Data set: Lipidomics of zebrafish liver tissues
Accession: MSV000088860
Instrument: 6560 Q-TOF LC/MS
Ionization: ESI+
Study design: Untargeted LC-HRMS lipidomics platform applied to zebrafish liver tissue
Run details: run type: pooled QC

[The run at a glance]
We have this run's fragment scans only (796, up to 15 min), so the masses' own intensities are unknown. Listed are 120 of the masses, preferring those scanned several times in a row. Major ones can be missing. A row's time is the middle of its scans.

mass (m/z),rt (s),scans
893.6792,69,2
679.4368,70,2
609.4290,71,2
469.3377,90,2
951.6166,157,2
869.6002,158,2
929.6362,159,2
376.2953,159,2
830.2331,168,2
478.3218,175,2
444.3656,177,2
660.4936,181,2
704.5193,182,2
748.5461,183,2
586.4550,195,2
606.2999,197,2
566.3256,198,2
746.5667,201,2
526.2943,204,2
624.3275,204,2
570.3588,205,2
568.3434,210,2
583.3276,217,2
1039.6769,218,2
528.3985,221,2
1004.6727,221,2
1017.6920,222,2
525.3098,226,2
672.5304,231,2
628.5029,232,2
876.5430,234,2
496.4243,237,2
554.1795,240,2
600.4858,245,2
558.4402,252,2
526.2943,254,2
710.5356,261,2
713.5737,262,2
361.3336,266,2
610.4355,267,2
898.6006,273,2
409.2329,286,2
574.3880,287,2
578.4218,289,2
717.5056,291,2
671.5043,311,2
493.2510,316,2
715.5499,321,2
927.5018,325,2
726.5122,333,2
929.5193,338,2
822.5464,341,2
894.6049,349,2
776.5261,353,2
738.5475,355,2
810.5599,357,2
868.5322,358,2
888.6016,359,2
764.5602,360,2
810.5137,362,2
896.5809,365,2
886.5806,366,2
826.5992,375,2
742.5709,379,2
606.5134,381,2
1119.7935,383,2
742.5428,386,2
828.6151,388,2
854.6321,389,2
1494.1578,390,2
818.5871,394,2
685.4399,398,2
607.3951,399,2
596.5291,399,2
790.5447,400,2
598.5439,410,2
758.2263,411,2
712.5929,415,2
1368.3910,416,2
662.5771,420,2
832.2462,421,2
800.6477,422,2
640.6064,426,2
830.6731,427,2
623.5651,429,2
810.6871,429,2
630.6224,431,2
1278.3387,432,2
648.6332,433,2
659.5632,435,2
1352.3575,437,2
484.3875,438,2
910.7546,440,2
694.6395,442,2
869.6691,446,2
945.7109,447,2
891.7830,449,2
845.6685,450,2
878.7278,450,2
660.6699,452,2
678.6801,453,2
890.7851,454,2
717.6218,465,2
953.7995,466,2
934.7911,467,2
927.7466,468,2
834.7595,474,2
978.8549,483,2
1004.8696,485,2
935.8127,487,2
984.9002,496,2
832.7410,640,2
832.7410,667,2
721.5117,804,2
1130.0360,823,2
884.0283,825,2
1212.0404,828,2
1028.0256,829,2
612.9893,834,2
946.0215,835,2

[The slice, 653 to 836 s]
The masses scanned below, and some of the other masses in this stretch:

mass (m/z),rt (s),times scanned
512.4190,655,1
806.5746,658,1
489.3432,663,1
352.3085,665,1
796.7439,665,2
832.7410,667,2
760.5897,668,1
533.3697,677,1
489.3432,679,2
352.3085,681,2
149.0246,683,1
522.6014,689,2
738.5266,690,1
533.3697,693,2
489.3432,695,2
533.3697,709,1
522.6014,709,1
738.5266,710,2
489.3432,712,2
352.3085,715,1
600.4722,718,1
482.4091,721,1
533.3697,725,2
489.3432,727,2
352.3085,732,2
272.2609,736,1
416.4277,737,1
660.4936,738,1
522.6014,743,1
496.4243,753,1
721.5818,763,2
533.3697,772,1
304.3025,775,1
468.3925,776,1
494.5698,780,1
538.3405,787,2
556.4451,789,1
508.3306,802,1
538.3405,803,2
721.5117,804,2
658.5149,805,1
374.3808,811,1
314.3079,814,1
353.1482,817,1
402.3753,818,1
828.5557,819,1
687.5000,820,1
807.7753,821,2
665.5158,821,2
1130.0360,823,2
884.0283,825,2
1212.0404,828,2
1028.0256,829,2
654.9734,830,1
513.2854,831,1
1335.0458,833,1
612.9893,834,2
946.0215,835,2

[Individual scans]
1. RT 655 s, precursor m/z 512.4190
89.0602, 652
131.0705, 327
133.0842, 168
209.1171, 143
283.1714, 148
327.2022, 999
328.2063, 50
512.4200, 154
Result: Ion C26H58NO8+, likely [M+NH4]+ of C26H54O8; structure open. Confidence 0.95. Class: Organooxygen compounds.
Ranked candidates for C26H54O8 [M+NH4]+:
Dodecylheptaglycol, CCCCCCCCCCCCOCCOCCOCCOCCOCCOCCOCCO: 0.39
not listed: 0.61

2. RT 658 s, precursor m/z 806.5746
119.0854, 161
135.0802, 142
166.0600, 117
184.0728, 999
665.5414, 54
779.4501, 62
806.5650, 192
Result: Fragment formulas: 184.0728 C5H15NO4P+, 135.0802 C9H11O+, 119.0854 C9H11+. Level 3: PC 38:6 | C46H80NO8P | [M+H]+. Only the total of carbons and double bonds is known.

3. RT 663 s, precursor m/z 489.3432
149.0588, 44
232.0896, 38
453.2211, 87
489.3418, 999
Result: Ion formula probably C24H50NaO8+. This ion alone may not settle the call.

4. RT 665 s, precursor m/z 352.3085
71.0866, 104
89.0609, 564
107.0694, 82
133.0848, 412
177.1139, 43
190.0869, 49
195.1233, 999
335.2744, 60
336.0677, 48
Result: Fragment formulas: 195.1233 C8H19O5+, 107.0694 C4H11O3+. Ion C18H42NO5+, likely [M+NH4]+ of C18H38O5; structure open. Confidence 0.95.
Ranked candidates for C18H38O5 [M+NH4]+:
2-[2-[2-(2-decoxyethoxy)ethoxy]ethoxy]ethanol, CCCCCCCCCCOCCOCCOCCOCCO: 0.19
2-[2-[2-[2-(8-methylnonoxy)ethoxy]ethoxy]ethoxy]ethanol, CC(C)CCCCCCCOCCOCCOCCOCCO: 0.05
not listed: 0.76

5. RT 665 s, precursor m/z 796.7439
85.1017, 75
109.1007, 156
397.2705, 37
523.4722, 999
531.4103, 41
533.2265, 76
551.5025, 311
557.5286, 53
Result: Fragment formulas: 551.5025 C35H67O4+, 523.4722 C33H63O4+, 109.1007 C8H13+, 85.1017 C6H13+. [M+NH4]+ of TG 46:0, C49H94O6 (rule-based lipid annotation). Only the total of carbons and double bonds is known.

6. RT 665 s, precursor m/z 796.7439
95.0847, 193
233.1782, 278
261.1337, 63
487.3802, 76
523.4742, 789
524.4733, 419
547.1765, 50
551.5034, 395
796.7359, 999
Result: Ion formula C49H98NO6+; adduct and structure open. Confidence 1.00. Class: Glycerolipids.

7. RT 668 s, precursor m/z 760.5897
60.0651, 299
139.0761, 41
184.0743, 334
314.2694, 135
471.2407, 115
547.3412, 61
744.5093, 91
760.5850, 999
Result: [M+H]+ of PC 34:1, C42H82NO8P (rule-based lipid annotation). Only the total of carbons and double bonds is known.

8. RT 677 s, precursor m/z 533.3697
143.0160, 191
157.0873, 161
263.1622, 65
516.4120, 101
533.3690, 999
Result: Ion formula C26H54NaO9+; adduct and structure open. This ion alone may not settle the call.

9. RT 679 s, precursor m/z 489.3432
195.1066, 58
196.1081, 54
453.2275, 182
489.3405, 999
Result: Ion formula probably C24H50NaO8+. This ion alone may not settle the call.

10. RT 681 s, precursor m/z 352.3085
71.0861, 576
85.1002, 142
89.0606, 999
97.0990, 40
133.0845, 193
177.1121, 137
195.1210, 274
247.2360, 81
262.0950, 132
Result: Tentatively 2-[2-[2-(2-decoxyethoxy)ethoxy]ethoxy]ethanol, CCCCCCCCCCOCCOCCOCCOCCO or a related isomer (C18H38O5, [M+NH4]+). Confidence 0.52. Class: Organooxygen compounds.
Ranked candidates for C18H38O5 [M+NH4]+:
2-[2-[2-(2-decoxyethoxy)ethoxy]ethoxy]ethanol, CCCCCCCCCCOCCOCCOCCOCCO: 0.34
2-[2-[2-[2-(8-methylnonoxy)ethoxy]ethoxy]ethoxy]ethanol, CC(C)CCCCCCCOCCOCCOCCOCCO: 0.08
not listed: 0.58

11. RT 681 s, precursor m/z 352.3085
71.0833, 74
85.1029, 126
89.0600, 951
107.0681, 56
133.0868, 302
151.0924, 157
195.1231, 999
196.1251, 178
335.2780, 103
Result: Ion C18H42NO5+, likely [M+NH4]+ of C18H38O5; structure open. Confidence 0.96. Class: Organooxygen compounds.
Ranked candidates for C18H38O5 [M+NH4]+:
2-[2-[2-(2-decoxyethoxy)ethoxy]ethoxy]ethanol, CCCCCCCCCCOCCOCCOCCOCCO: 0.20
2-[2-[2-[2-(8-methylnonoxy)ethoxy]ethoxy]ethoxy]ethanol, CC(C)CCCCCCCOCCOCCOCCOCCO: 0.05
not listed: 0.75

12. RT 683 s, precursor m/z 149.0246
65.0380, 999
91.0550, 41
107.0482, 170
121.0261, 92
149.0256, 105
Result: Ion formula C8H5O3+; adduct and structure open. Confidence 1.00.

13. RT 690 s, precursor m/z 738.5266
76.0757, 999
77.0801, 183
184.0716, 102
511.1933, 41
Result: Ion formula probably C50H69NNaO2+. Confidence 0.76.

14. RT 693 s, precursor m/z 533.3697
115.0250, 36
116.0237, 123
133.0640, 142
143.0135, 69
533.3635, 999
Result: Ion formula probably C26H54NaO9+. This ion alone may not settle the call. Confidence 0.72.

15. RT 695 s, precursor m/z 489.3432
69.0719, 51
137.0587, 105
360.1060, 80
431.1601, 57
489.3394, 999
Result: Ion formula C24H50NaO8+; adduct and structure open. This ion alone may not settle the call.

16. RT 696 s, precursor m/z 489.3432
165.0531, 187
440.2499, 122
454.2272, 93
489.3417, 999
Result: Ion formula C24H50NaO8+; adduct and structure open. This ion alone may not settle the call.

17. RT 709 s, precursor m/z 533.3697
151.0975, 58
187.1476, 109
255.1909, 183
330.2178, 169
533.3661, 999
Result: Ion formula probably C26H54NaO9+. This ion alone may not settle the call.

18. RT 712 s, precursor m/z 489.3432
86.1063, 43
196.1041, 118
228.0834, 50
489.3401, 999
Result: Ion formula probably C24H50NaO8+. This ion alone may not settle the call.

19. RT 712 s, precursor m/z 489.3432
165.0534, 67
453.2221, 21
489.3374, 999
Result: Ion C24H50NaO8+, likely [M+Na]+ of C24H50O8; structure open. Confidence 0.84. Class: Organooxygen compounds. This ion alone may not settle the call.

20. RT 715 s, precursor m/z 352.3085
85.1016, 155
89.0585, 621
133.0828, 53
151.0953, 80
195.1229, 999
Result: Tentatively 2-[2-[2-(2-decoxyethoxy)ethoxy]ethoxy]ethanol, CCCCCCCCCCOCCOCCOCCOCCO or a related isomer (C18H38O5, [M+NH4]+). Confidence 0.51. Class: Organooxygen compounds. A better scan would help confirm this.

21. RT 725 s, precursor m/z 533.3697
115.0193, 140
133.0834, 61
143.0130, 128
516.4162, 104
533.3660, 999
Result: Ion formula probably C26H54NaO9+. This ion alone may not settle the call.

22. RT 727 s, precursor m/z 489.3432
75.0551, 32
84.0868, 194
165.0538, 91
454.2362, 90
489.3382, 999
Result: Ion formula probably C24H50NaO8+. This ion alone may not settle the call.

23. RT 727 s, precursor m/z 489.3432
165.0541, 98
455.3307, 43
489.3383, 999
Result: Ion C24H50NaO8+, likely [M+Na]+ of C24H50O8; structure open. Confidence 0.80. Class: Organooxygen compounds. This ion alone may not settle the call.

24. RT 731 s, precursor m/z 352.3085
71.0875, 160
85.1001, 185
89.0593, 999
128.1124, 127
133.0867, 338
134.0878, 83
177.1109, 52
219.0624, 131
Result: Tentatively 2-[2-[2-(2-decoxyethoxy)ethoxy]ethoxy]ethanol, CCCCCCCCCCOCCOCCOCCOCCO or a related isomer (C18H38O5, [M+NH4]+). Confidence 0.52. Class: Organooxygen compounds.
Ranked candidates for C18H38O5 [M+NH4]+:
2-[2-[2-(2-decoxyethoxy)ethoxy]ethoxy]ethanol, CCCCCCCCCCOCCOCCOCCOCCO: 0.33
2-[2-[2-[2-(8-methylnonoxy)ethoxy]ethoxy]ethoxy]ethanol, CC(C)CCCCCCCOCCOCCOCCOCCO: 0.08
not listed: 0.59

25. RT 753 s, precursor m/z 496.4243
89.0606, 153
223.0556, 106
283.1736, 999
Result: Ion C26H58NO7+, likely [M+NH4]+ of C26H54O7; structure open. Confidence 0.81.
Ranked candidates for C26H54O7 [M+NH4]+:
3,6,9,12,15,18-Hexaoxadotriacontan-1-ol, CCCCCCCCCCCCCCOCCOCCOCCOCCOCCOCCO: 0.48
not listed: 0.52

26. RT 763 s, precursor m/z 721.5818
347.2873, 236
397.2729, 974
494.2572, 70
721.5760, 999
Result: Ion formula probably C45H78NaO5+. Confidence 0.65.
Ranked candidates for C45H78O5 [M+Na]+:
CCCCCCCCCC=CCCCCCCCCCC(=O)OC1CCC2(C)C(CCC3C2CC(O)C2(C)C(C(C)CCC(=O)O)CCC32)C1: 0.38
not listed: 0.62

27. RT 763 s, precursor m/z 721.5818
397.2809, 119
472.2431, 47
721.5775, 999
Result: Ion formula probably C42H82NaO5S+. This ion alone may not settle the call.

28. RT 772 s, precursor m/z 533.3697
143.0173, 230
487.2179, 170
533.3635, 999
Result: Ion formula C26H54NaO9+; adduct and structure open. This ion alone may not settle the call.

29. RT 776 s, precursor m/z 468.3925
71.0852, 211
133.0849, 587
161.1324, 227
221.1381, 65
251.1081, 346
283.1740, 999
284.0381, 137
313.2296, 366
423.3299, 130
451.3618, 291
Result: Tentatively Hexaethylene glycol monododecyl ether, CCCCCCCCCCCCOCCOCCOCCOCCOCCOCCO or a related isomer (C24H50O7, [M+NH4]+). Confidence 0.57. Class: Organooxygen compounds.

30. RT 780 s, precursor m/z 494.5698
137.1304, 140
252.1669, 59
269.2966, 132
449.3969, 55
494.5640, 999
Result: Ion formula probably C34H72N+.

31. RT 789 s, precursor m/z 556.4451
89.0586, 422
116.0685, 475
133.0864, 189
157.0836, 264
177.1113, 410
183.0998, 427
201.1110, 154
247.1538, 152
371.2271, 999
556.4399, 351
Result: Assigned product ions: 371.2271 C16H35O9+, 177.1113 C8H17O4+, 133.0864 C6H13O3+, 89.0586 C4H9O2+. [M+NH4]+ of C28H58O9; probably Octaethylene glycol monododecyl ether, CCCCCCCCCCCCOCCOCCOCCOCCOCCOCCOCCOCCO or a near isomer. Confidence 0.74. Class: Organooxygen compounds.

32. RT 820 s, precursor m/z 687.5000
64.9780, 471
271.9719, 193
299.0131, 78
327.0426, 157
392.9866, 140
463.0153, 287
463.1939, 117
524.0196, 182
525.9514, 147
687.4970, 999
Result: Ion formula probably C38H72O8P+.

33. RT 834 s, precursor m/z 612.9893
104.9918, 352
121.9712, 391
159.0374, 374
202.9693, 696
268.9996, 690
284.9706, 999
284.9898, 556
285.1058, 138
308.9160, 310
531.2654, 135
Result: Likely inorganic or metal-containing ion. A better scan would help confirm this. Confidence 0.78.

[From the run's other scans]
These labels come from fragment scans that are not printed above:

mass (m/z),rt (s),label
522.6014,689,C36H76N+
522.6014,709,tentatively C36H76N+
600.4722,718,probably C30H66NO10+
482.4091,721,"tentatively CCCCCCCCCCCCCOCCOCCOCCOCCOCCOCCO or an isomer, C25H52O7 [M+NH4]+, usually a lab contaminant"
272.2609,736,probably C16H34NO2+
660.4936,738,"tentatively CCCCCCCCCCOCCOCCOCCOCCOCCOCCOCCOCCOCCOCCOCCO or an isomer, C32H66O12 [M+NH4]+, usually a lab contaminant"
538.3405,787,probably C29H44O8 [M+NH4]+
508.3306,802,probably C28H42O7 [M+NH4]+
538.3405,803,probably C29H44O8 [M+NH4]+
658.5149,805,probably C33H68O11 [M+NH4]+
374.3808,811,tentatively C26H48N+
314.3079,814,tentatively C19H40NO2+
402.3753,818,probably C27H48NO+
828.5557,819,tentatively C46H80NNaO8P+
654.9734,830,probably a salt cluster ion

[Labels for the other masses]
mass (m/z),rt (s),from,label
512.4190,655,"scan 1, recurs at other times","probably C26H54O8 [M+NH4]+ (perhaps background, or a peak's tail)"
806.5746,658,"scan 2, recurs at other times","PC 38:6, C46H80NO8P [M+H]+ (perhaps background, or a peak's tail)"
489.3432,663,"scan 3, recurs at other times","tentatively C24H50NaO8+ (perhaps background, or a peak's tail)"
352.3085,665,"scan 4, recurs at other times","probably C18H38O5 [M+NH4]+ (perhaps background, or a peak's tail)"
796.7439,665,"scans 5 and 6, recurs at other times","TG 46:0, C49H94O6 [M+NH4]+ (perhaps background, or a peak's tail)"
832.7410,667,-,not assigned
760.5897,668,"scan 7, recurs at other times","PC 34:1, C42H82NO8P [M+H]+ (perhaps background, or a peak's tail)"
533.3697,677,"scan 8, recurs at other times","probably C26H54NaO9+ (perhaps background, or a peak's tail)"
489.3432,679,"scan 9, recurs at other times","tentatively C24H50NaO8+ (perhaps background, or a peak's tail)"
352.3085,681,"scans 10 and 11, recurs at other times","tentatively 2-[2-[2-(2-decoxyethoxy)ethoxy]ethoxy]ethanol or an isomer, C18H38O5 [M+NH4]+, usually a lab contaminant (perhaps background, or a peak's tail)"
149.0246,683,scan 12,C8H5O3+
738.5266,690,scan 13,tentatively C50H69NNaO2+
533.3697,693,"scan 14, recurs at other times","tentatively C26H54NaO9+ (perhaps background, or a peak's tail)"
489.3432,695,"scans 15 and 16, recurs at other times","probably C24H50NaO8+ (perhaps background, or a peak's tail)"
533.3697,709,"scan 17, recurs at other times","tentatively C26H54NaO9+ (perhaps background, or a peak's tail)"
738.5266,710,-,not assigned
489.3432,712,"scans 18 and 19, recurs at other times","probably C24H50O8 [M+Na]+ (perhaps background, or a peak's tail)"
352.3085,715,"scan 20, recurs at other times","tentatively 2-[2-[2-(2-decoxyethoxy)ethoxy]ethoxy]ethanol or an isomer, C18H38O5 [M+NH4]+, usually a lab contaminant (perhaps background, or a peak's tail)"
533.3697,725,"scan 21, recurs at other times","tentatively C26H54NaO9+ (perhaps background, or a peak's tail)"
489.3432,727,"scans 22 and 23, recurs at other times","probably C24H50O8 [M+Na]+ (perhaps background, or a peak's tail)"
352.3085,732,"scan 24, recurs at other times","tentatively 2-[2-[2-(2-decoxyethoxy)ethoxy]ethoxy]ethanol or an isomer, C18H38O5 [M+NH4]+, usually a lab contaminant (perhaps background, or a peak's tail)"
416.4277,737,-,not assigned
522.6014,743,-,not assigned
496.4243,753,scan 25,probably C26H54O7 [M+NH4]+
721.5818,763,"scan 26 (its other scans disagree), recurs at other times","tentatively C45H78NaO5+ (perhaps background, or a peak's tail)"
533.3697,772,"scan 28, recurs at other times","probably C26H54NaO9+ (perhaps background, or a peak's tail)"
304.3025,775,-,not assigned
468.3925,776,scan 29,"tentatively Hexaethylene glycol monododecyl ether or an isomer, C24H50O7 [M+NH4]+, usually a lab contaminant"
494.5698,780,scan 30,tentatively C34H72N+
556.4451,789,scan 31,"likely Octaethylene glycol monododecyl ether or an isomer, C28H58O9 [M+NH4]+, usually a lab contaminant"
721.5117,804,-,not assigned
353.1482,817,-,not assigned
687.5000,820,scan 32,tentatively C38H72O8P+
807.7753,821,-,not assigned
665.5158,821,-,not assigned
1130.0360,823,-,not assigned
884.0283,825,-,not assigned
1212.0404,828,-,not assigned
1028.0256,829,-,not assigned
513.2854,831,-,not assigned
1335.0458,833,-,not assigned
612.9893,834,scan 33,probably an inorganic or metal-containing ion
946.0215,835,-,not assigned